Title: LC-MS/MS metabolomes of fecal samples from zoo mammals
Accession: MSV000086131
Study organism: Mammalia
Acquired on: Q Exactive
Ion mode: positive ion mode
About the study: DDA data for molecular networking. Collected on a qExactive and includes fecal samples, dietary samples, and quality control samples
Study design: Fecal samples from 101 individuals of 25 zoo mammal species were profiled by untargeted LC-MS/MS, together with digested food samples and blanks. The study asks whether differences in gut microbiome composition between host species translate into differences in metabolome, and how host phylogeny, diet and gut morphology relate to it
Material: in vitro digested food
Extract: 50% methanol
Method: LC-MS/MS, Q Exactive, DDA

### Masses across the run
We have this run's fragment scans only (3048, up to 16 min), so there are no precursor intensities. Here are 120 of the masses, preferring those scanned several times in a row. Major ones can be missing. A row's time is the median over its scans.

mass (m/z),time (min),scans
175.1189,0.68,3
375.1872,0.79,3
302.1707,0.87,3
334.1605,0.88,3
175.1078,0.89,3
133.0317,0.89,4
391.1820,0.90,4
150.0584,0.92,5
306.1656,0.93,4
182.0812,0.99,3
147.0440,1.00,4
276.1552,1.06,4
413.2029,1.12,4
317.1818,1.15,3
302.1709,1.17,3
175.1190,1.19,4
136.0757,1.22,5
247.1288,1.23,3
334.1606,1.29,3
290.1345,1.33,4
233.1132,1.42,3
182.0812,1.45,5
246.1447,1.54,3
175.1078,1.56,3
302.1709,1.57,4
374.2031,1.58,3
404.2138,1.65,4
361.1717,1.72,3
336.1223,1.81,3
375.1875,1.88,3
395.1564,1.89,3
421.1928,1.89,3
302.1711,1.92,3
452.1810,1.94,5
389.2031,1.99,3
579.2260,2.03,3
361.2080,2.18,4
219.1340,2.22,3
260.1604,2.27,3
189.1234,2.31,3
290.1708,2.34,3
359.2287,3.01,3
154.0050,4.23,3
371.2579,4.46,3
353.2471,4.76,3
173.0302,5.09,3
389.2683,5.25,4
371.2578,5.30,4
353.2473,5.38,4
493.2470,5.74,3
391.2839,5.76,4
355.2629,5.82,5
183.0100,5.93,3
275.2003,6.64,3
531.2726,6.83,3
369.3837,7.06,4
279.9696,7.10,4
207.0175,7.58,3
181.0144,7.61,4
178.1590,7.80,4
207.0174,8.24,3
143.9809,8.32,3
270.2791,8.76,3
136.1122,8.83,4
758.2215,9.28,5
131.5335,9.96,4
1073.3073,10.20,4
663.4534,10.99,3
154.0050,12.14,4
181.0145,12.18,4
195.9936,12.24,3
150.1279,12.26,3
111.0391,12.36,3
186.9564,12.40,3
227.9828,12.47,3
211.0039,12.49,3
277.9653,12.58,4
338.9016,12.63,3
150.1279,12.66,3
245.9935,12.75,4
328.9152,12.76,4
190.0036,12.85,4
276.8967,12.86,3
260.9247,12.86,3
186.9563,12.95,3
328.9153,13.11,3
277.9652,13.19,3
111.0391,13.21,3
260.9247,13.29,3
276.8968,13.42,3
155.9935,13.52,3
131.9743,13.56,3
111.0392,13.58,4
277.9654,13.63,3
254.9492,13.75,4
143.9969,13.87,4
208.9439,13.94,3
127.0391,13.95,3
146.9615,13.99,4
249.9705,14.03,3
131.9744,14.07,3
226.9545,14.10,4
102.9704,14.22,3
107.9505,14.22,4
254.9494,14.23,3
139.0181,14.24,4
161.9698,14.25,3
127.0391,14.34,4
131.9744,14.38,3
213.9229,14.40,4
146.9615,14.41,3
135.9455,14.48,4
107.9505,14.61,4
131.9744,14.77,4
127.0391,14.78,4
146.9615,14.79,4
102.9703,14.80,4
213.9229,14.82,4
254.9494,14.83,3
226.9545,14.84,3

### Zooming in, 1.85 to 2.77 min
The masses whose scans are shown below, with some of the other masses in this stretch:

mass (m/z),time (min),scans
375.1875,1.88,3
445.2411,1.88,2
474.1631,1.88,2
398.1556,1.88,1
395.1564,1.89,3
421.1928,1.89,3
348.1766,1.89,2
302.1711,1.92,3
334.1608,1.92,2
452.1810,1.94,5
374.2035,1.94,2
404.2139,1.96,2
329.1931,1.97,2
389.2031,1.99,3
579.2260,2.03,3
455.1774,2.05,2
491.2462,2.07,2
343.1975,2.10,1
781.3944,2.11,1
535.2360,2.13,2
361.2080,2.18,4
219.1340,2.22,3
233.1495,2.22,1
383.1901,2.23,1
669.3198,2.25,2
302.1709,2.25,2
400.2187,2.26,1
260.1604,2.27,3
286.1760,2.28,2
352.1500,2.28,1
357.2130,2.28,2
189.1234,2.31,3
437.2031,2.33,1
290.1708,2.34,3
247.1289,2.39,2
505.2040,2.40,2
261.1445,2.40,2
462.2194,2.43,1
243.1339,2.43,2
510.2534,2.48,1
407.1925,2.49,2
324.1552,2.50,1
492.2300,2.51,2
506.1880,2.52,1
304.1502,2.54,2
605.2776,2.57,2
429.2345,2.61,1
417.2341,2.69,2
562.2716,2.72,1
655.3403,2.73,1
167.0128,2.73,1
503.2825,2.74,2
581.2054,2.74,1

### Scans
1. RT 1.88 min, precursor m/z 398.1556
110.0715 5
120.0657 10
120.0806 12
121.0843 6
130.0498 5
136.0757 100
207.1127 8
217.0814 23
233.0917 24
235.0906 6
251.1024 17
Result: Ion C17H24N3O8+, likely [M+H]+ of C17H23N3O8; structure open.
Peak formulas, by exact mass:
110.0715: C5H8N3+
120.0657: C4H10NO3+
120.0806: C8H10N+
130.0498: C5H8NO3+
136.0757: C8H10NO+
207.1127: C11H15N2O2+
217.0814: C8H13N2O5+
233.0917: C12H13N2O3+
251.1024: C12H15N2O4+
Chance of each structure for C17H23N3O8 [M+H]+:
Tyr-Asp-Thr, CC(O)C(NC(=O)C(CC(=O)O)NC(=O)C(N)Cc1ccc(O)cc1)C(=O)O (45%)
something else (55%)

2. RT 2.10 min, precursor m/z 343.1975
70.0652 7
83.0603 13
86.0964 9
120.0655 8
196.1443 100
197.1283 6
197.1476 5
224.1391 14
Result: Ion C15H27N4O5+, likely [M+H]+ of C15H26N4O5; structure open.
Peak formulas, by exact mass:
70.0652: C4H8N+
83.0603: C4H7N2+
86.0964: C5H12N+
120.0655: C4H10NO3+
196.1443: C10H18N3O+
197.1283: C10H17N2O2+
224.1391: C11H18N3O2+

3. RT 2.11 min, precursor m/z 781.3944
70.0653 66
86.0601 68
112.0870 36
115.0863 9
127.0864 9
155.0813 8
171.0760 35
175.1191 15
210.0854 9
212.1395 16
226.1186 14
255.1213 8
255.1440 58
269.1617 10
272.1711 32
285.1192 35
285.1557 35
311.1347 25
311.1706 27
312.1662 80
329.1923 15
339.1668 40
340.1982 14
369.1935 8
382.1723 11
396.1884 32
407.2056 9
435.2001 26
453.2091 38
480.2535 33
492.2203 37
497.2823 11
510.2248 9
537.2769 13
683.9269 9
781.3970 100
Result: No annotation.

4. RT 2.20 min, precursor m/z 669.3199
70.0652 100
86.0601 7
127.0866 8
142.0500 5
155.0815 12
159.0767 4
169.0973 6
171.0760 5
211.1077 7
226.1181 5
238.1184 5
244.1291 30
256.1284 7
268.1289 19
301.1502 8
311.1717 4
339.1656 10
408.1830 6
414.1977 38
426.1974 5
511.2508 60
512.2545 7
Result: Ion C28H45N8O11+, likely [M+H]+ of C28H44N8O11; structure open.
Peak formulas, by exact mass:
70.0652: C4H8N+
86.0601: C4H8NO+
127.0866: C6H11N2O+
142.0500: C6H8NO3+
155.0815: C7H11N2O2+
159.0767: C6H11N2O3+
169.0973: C8H13N2O2+
171.0760: C7H11N2O3+
211.1077: C10H15N2O3+
226.1181: C10H16N3O3+
238.1184: C11H16N3O3+
244.1291: C10H18N3O4+
256.1284: C11H18N3O4+
268.1289: C12H18N3O4+
408.1830: C13H26N7O8+
511.2508: C22H35N6O8+

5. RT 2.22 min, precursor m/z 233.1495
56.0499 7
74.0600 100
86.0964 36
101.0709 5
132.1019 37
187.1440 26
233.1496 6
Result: Ion C10H21N2O4+, likely [M+H]+ of C10H20N2O4; structure open. Likely class: Carboxylic acids and derivatives.
Peak formulas, by exact mass:
56.0499: C3H6N+
74.0600: C3H8NO+
86.0964: C5H12N+
101.0709: C4H9N2O+
132.1019: C6H14NO2+
187.1440: C9H19N2O2+
233.1496: C10H21N2O4+ (precursor)

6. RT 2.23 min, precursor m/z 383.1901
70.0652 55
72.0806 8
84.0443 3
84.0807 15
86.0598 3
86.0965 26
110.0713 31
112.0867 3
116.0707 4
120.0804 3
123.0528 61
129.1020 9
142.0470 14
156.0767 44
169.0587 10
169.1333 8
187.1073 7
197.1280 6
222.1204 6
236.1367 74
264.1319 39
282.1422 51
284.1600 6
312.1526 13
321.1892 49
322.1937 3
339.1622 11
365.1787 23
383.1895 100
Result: Ion C15H28N4NaO6+, likely [M+Na]+ of C15H28N4O6; structure open.
Peak formulas, by exact mass:
70.0652: C4H8N+
72.0806: C4H10N+
84.0443: C4H6NO+
84.0807: C5H10N+
86.0598: C4H8NO+
86.0965: C5H12N+
110.0713: C5H8N3+
112.0867: C5H10N3+
116.0707: C5H10NO2+
120.0804: C8H10N+
123.0528: C4H8N2NaO+
129.1020: C6H13N2O+
142.0470: C4H9NNaO3+
156.0767: C6H10N3O2+
169.0587: C5H10N2NaO3+
169.1333: C9H17N2O+
187.1073: C8H15N2O3+
197.1280: C10H17N2O2+
222.1204: C9H17N3NaO2+
236.1367: C10H19N3NaO2+
264.1319: C11H19N3NaO3+
282.1422: C11H21N3NaO4+
284.1600: C13H22N3O4+
312.1526: C12H23N3NaO5+
321.1892: C14H26N4NaO3+
365.1787: C15H26N4NaO5+
383.1895: C15H28N4NaO6+ (precursor)

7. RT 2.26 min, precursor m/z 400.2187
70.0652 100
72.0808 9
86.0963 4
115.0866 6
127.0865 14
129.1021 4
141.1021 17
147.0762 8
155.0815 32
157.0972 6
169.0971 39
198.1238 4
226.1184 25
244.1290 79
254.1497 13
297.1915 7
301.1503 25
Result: Ion C17H30N5O6+, likely [M+H]+ of C17H29N5O6; structure open.
Peak formulas, by exact mass:
70.0652: C4H8N+
72.0808: C4H10N+
86.0963: C5H12N+
115.0866: C5H11N2O+
127.0865: C6H11N2O+
129.1021: C6H13N2O+
141.1021: C7H13N2O+
147.0762: C5H11N2O3+
155.0815: C7H11N2O2+
157.0972: C7H13N2O2+
169.0971: C8H13N2O2+
198.1238: C9H16N3O2+
226.1184: C10H16N3O3+
244.1290: C10H18N3O4+
254.1497: C12H20N3O3+
297.1915: C14H25N4O3+
301.1503: C12H21N4O5+
Chance of each structure for C17H29N5O6 [M+H]+:
CC(NC(=O)C1CCCN1C(=O)CNC(=O)C(N)C(C)C)C(=O)NCC(=O)O (in silico) (20%)
something else (80%)

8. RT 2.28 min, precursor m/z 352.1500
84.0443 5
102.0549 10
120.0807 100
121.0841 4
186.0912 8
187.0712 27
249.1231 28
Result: Composition C16H22N3O6+; not identified further. Likely class: Polypeptides.
Peak formulas, by exact mass:
84.0443: C4H6NO+
102.0549: C4H8NO2+
120.0807: C8H10N+
186.0912: C12H12NO+
187.0712: C7H11N2O4+
249.1231: C13H17N2O3+

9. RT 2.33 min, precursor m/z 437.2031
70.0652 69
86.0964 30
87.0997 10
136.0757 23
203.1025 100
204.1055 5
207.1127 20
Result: Ion C20H29N4O7+, likely [M+H]+ of C20H28N4O7; structure open. Likely class: Polypeptides.
Peak formulas, by exact mass:
70.0652: C4H8N+
86.0964: C5H12N+
136.0757: C8H10NO+
203.1025: C8H15N2O4+
207.1127: C11H15N2O2+
Chance of each structure for C20H28N4O7 [M+H]+:
CC(NC(=O)C(N)Cc1ccc(O)cc1)C(=O)N1CCCC1C(=O)NC(CO)C(=O)O (in silico) (10%)
CC(N)C(=O)NC(Cc1ccc(O)cc1)C(=O)N1CCCC1C(=O)NC(CO)C(=O)O (in silico) (6%)
something else (84%)

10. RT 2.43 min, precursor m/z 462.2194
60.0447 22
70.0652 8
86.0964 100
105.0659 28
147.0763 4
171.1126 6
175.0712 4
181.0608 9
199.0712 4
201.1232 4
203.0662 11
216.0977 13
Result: Ion C18H32N5O9+, likely [M+H]+ of C18H31N5O9; structure open.
Peak formulas, by exact mass:
60.0447: C2H6NO+
70.0652: C4H8N+
86.0964: C5H12N+
105.0659: C3H9N2O2+
147.0763: C5H11N2O3+
171.1126: C8H15N2O2+
175.0712: C6H11N2O4+
181.0608: C8H9N2O3+
199.0712: C8H11N2O4+
201.1232: C9H17N2O3+
203.0662: C7H11N2O5+
216.0977: C8H14N3O4+
Chance of each structure for C18H31N5O9 [M+H]+:
CCC(C)C(NC(=O)C(CC(=O)O)NC(=O)C(CCC(N)=O)NC(=O)C(N)CO)C(=O)O (in silico) (9%)
CC(C)CC(NC(=O)C(CC(=O)O)NC(=O)C(CCC(N)=O)NC(=O)C(N)CO)C(=O)O (in silico) (4%)
something else (87%)

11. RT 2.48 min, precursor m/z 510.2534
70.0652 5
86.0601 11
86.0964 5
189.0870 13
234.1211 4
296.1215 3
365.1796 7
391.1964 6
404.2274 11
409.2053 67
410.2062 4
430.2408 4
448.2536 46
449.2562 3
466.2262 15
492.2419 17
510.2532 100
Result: Ion C21H37N5NaO8+, likely [M+Na]+ of C21H37N5O8; structure open.
Peak formulas, by exact mass:
70.0652: C4H8N+
86.0601: C4H8NO+
86.0964: C5H12N+
189.0870: C7H13N2O4+
234.1211: C10H17N3NaO2+
296.1215: C11H19N3NaO5+
365.1796: C15H26N4NaO5+
409.2053: C17H30N4NaO6+
448.2536: C20H35N5NaO5+
466.2262: C19H33N5NaO7+
492.2419: C21H35N5NaO7+
510.2532: C21H37N5NaO8+ (precursor)

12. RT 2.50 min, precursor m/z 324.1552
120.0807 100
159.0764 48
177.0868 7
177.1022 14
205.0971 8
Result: Ion C15H22N3O5+, likely [M+H]+ of C15H21N3O5; structure open. Likely class: Polypeptides.
Peak formulas, by exact mass:
120.0807: C8H10N+
159.0764: C6H11N2O3+
177.0868: C6H13N2O4+
177.1022: C10H13N2O+
205.0971: C11H13N2O2+
Chance of each structure for C15H21N3O5 [M+H]+:
Phe-Gly-Thr, CC(O)C(NC(=O)CNC(=O)C(N)Cc1ccccc1)C(=O)O (45%)
something else (55%)

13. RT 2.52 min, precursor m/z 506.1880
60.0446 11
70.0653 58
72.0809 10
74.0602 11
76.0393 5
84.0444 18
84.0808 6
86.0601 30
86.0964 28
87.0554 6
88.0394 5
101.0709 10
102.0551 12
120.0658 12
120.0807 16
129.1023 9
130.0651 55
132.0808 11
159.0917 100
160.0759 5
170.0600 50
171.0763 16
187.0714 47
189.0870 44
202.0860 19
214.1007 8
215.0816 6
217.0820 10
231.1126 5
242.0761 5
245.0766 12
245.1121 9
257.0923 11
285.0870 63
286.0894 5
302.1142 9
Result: Tentative composition C22H28N5O9+.
Peak formulas, by exact mass:
60.0446: C2H6NO+
70.0653: C4H8N+
72.0809: C4H10N+
74.0602: C3H8NO+
76.0393: C2H6NO2+
84.0444: C4H6NO+
84.0808: C5H10N+
86.0601: C4H8NO+
86.0964: C5H12N+
87.0554: C3H7N2O+
88.0394: C3H6NO2+
101.0709: C4H9N2O+
102.0551: C4H8NO2+
120.0658: C4H10NO3+
120.0807: C8H10N+
129.1023: C6H13N2O+
130.0651: C9H8N+
132.0808: C9H10N+
159.0917: C10H11N2+
160.0759: C10H10NO+
170.0600: C11H8NO+
171.0763: C7H11N2O3+
187.0714: C7H11N2O4+
189.0870: C7H13N2O4+
202.0860: C12H12NO2+
215.0816: C12H11N2O2+
217.0820: C8H13N2O5+
231.1126: C13H15N2O2+
242.0761: C9H12N3O5+
245.0766: C9H13N2O6+
257.0923: C14H13N2O3+
285.0870: C15H13N2O4+
302.1142: C15H16N3O4+

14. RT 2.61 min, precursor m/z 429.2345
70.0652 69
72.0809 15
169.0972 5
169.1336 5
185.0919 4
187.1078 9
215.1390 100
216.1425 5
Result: Ion C19H33N4O7+, likely [M+H]+ of C19H32N4O7; structure open. Likely class: Polypeptides.
Peak formulas, by exact mass:
70.0652: C4H8N+
72.0809: C4H10N+
169.0972: C8H13N2O2+
169.1336: C9H17N2O+
185.0919: C8H13N2O3+
187.1078: C8H15N2O3+
215.1390: C10H19N2O3+
Chance of each structure for C19H32N4O7 [M+H]+:
CC(C)C(N)C(=O)NC(CC(=O)O)C(=O)N1CCCC1C(=O)NC(C(=O)O)C(C)C (in silico) (22%)
something else (78%)

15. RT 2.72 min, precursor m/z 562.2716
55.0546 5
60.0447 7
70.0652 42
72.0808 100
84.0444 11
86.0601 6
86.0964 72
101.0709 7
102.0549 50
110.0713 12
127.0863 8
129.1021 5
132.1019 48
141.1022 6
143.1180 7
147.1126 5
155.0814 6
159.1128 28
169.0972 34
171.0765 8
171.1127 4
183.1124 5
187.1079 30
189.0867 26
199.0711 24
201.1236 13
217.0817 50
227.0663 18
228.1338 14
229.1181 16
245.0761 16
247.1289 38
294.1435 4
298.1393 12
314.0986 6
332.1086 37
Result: Ion C23H40N5O11+, likely [M+H]+ of C23H39N5O11; structure open.
Peak formulas, by exact mass:
55.0546: C4H7+
60.0447: C2H6NO+
70.0652: C4H8N+
72.0808: C4H10N+
84.0444: C4H6NO+
86.0601: C4H8NO+
86.0964: C5H12N+
101.0709: C4H9N2O+
102.0549: C4H8NO2+
110.0713: C5H8N3+
127.0863: C6H11N2O+
129.1021: C6H13N2O+
132.1019: C6H14NO2+
141.1022: C7H13N2O+
143.1180: C7H15N2O+
147.1126: C6H15N2O2+
155.0814: C7H11N2O2+
159.1128: C7H15N2O2+
169.0972: C8H13N2O2+
171.0765: C7H11N2O3+
171.1127: C8H15N2O2+
183.1124: C9H15N2O2+
187.1079: C8H15N2O3+
189.0867: C7H13N2O4+
199.0711: C8H11N2O4+
201.1236: C9H17N2O3+
217.0817: C8H13N2O5+
227.0663: C9H11N2O5+
228.1338: C10H18N3O3+
229.1181: C10H17N2O4+
245.0761: C9H13N2O6+
247.1289: C10H19N2O5+
298.1393: C13H20N3O5+
314.0986: C12H16N3O7+
332.1086: C12H18N3O8+

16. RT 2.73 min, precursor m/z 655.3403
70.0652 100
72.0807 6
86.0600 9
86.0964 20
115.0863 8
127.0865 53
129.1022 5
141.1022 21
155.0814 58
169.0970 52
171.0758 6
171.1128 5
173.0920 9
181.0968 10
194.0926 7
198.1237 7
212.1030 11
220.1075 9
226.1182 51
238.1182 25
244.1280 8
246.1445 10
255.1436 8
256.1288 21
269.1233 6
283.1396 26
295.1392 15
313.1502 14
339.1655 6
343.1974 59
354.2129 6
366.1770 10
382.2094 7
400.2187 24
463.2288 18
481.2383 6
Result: Ion C28H47N8O10+, likely [M+H]+ of C28H46N8O10; structure open. Likely class: Polypeptides.
Peak formulas, by exact mass:
70.0652: C4H8N+
72.0807: C4H10N+
86.0600: C4H8NO+
86.0964: C5H12N+
115.0863: C5H11N2O+
127.0865: C6H11N2O+
129.1022: C6H13N2O+
141.1022: C7H13N2O+
155.0814: C7H11N2O2+
169.0970: C8H13N2O2+
171.0758: C7H11N2O3+
171.1128: C8H15N2O2+
173.0920: C7H13N2O3+
181.0968: C9H13N2O2+
194.0926: C9H12N3O2+
198.1237: C9H16N3O2+
212.1030: C9H14N3O3+
220.1075: C11H14N3O2+
226.1182: C10H16N3O3+
238.1182: C11H16N3O3+
246.1445: C10H20N3O4+
255.1436: C10H23O7+
256.1288: C11H18N3O4+
343.1974: C15H27N4O5+
366.1770: C16H24N5O5+
Chance of each structure for C28H46N8O10 [M+H]+:
CC(NC(=O)C1CCCN1C(=O)CNC(=O)C(NC(=O)C1CCCN1C(=O)CN)C(C)O)C(=O)NCC(=O)NC(C(=O)O)C(C)C (in silico) (15%)
something else (85%)

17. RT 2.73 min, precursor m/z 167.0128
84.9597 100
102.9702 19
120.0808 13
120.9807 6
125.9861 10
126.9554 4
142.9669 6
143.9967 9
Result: Probably not a sample metabolite as such: calcium adduct ion, CaC5H7N2O2+.

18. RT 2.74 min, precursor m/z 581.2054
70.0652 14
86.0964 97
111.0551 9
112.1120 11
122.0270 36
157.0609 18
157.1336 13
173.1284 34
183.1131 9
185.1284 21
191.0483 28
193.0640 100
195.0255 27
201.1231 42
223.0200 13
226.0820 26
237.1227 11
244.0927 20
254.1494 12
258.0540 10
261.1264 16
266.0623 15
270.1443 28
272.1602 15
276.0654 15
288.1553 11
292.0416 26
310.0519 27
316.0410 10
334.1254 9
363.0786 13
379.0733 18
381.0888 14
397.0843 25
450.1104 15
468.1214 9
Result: Ion C21H37N6O9S2+, likely [M+H]+ of C21H36N6O9S2; structure open. Likely class: Polypeptides.
Peak formulas, by exact mass:
70.0652: C4H8N+
86.0964: C5H12N+
111.0551: C5H7N2O+
112.1120: C7H14N+
122.0270: C3H8NO2S+
157.0609: C6H9N2O3+
157.1336: C8H17N2O+
173.1284: C8H17N2O2+
183.1131: C9H15N2O2+
185.1284: C9H17N2O2+
201.1231: C9H17N2O3+
226.0820: C9H12N3O4+
237.1227: C12H17N2O3+
254.1494: C12H20N3O3+
270.1443: C12H20N3O4+
272.1602: C12H22N3O4+
310.0519: C9H16N3O5S2+
379.0733: C12H19N4O6S2+
381.0888: C12H21N4O6S2+
397.0843: C12H21N4O7S2+
450.1104: C15H24N5O7S2+
468.1214: C15H26N5O8S2+
Chance of each structure for C21H36N6O9S2 [M+H]+:
CC(C)CC1NC(=O)C(CO)NC(=O)C(CO)NC(=O)C(N)CSSCC(C(=O)O)NC(=O)C(C)NC1=O (in silico) (11%)
something else (89%)

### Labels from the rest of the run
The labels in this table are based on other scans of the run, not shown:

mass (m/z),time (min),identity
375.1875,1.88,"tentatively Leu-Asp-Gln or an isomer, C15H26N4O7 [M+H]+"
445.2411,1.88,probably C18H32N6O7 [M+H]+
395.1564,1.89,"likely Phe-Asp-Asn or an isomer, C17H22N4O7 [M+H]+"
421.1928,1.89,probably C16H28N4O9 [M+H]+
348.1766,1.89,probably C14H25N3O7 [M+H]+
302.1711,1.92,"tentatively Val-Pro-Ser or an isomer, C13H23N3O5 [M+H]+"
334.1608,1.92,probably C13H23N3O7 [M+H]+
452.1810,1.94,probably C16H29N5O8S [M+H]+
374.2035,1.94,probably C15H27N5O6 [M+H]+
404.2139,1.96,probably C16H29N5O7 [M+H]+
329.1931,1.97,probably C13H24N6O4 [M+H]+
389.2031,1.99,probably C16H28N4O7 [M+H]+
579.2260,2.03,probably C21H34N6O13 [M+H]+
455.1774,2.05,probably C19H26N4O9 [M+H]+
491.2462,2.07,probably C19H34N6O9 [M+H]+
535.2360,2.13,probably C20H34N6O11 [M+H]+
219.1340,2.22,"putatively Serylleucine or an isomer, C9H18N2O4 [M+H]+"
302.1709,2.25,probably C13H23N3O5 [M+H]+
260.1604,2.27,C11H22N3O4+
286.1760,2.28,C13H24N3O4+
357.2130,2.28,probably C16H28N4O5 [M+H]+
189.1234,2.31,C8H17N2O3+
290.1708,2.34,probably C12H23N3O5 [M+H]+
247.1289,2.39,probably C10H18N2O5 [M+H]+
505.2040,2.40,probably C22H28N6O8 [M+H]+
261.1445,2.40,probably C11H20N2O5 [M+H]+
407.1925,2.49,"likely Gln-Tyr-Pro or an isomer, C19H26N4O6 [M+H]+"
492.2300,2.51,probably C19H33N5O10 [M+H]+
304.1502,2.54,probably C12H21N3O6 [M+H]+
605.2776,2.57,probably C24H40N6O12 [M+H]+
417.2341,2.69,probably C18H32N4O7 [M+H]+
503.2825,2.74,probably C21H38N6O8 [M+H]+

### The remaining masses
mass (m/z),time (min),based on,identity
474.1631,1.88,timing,probably [M+Na]+ of the molecule that gives 452.1810 (C16H29N5O8S)
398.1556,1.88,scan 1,probably C17H23N3O8 [M+H]+
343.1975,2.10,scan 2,probably C15H26N4O5 [M+H]+
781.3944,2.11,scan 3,unknown
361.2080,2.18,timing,probably [M+H]+ of the molecule that gives 383.1901 (C15H28N4O6)
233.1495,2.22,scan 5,probably C10H20N2O4 [M+H]+
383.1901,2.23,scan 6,probably C15H28N4O6 [M+Na]+
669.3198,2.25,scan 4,probably C28H44N8O11 [M+H]+
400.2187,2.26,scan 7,probably C17H29N5O6 [M+H]+
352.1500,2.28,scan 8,C16H22N3O6+
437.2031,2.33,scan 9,probably C20H28N4O7 [M+H]+
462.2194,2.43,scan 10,probably C18H31N5O9 [M+H]+
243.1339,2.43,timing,probably [M+H-H2O]+ of the molecule that gives 261.1445 (C11H20N2O5)
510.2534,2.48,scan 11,probably C21H37N5O8 [M+Na]+
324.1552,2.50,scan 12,probably C15H21N3O5 [M+H]+
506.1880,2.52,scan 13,tentatively C22H28N5O9+
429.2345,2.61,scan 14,probably C19H32N4O7 [M+H]+
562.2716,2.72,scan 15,probably C23H39N5O11 [M+H]+
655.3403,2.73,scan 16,probably C28H46N8O10 [M+H]+
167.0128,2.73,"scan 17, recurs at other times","probably a calcium adduct ion (perhaps background, or a peak's tail)"
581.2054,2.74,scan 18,probably C21H36N6O9S2 [M+H]+

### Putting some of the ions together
- At 1.94 min, 2 masses probably come from one molecule, C16H29N5O8S: 452.1810 [M+H]+ and 474.1631 [M+Na]+.
- At 2.23 min, 2 masses probably come from one molecule, C15H28N4O6: 383.1901 [M+Na]+ and 361.2080 [M+H]+.
- At 2.40 min, 2 masses probably come from one molecule, C11H20N2O5: 261.1445 [M+H]+ and 243.1339 [M+H-H2O]+.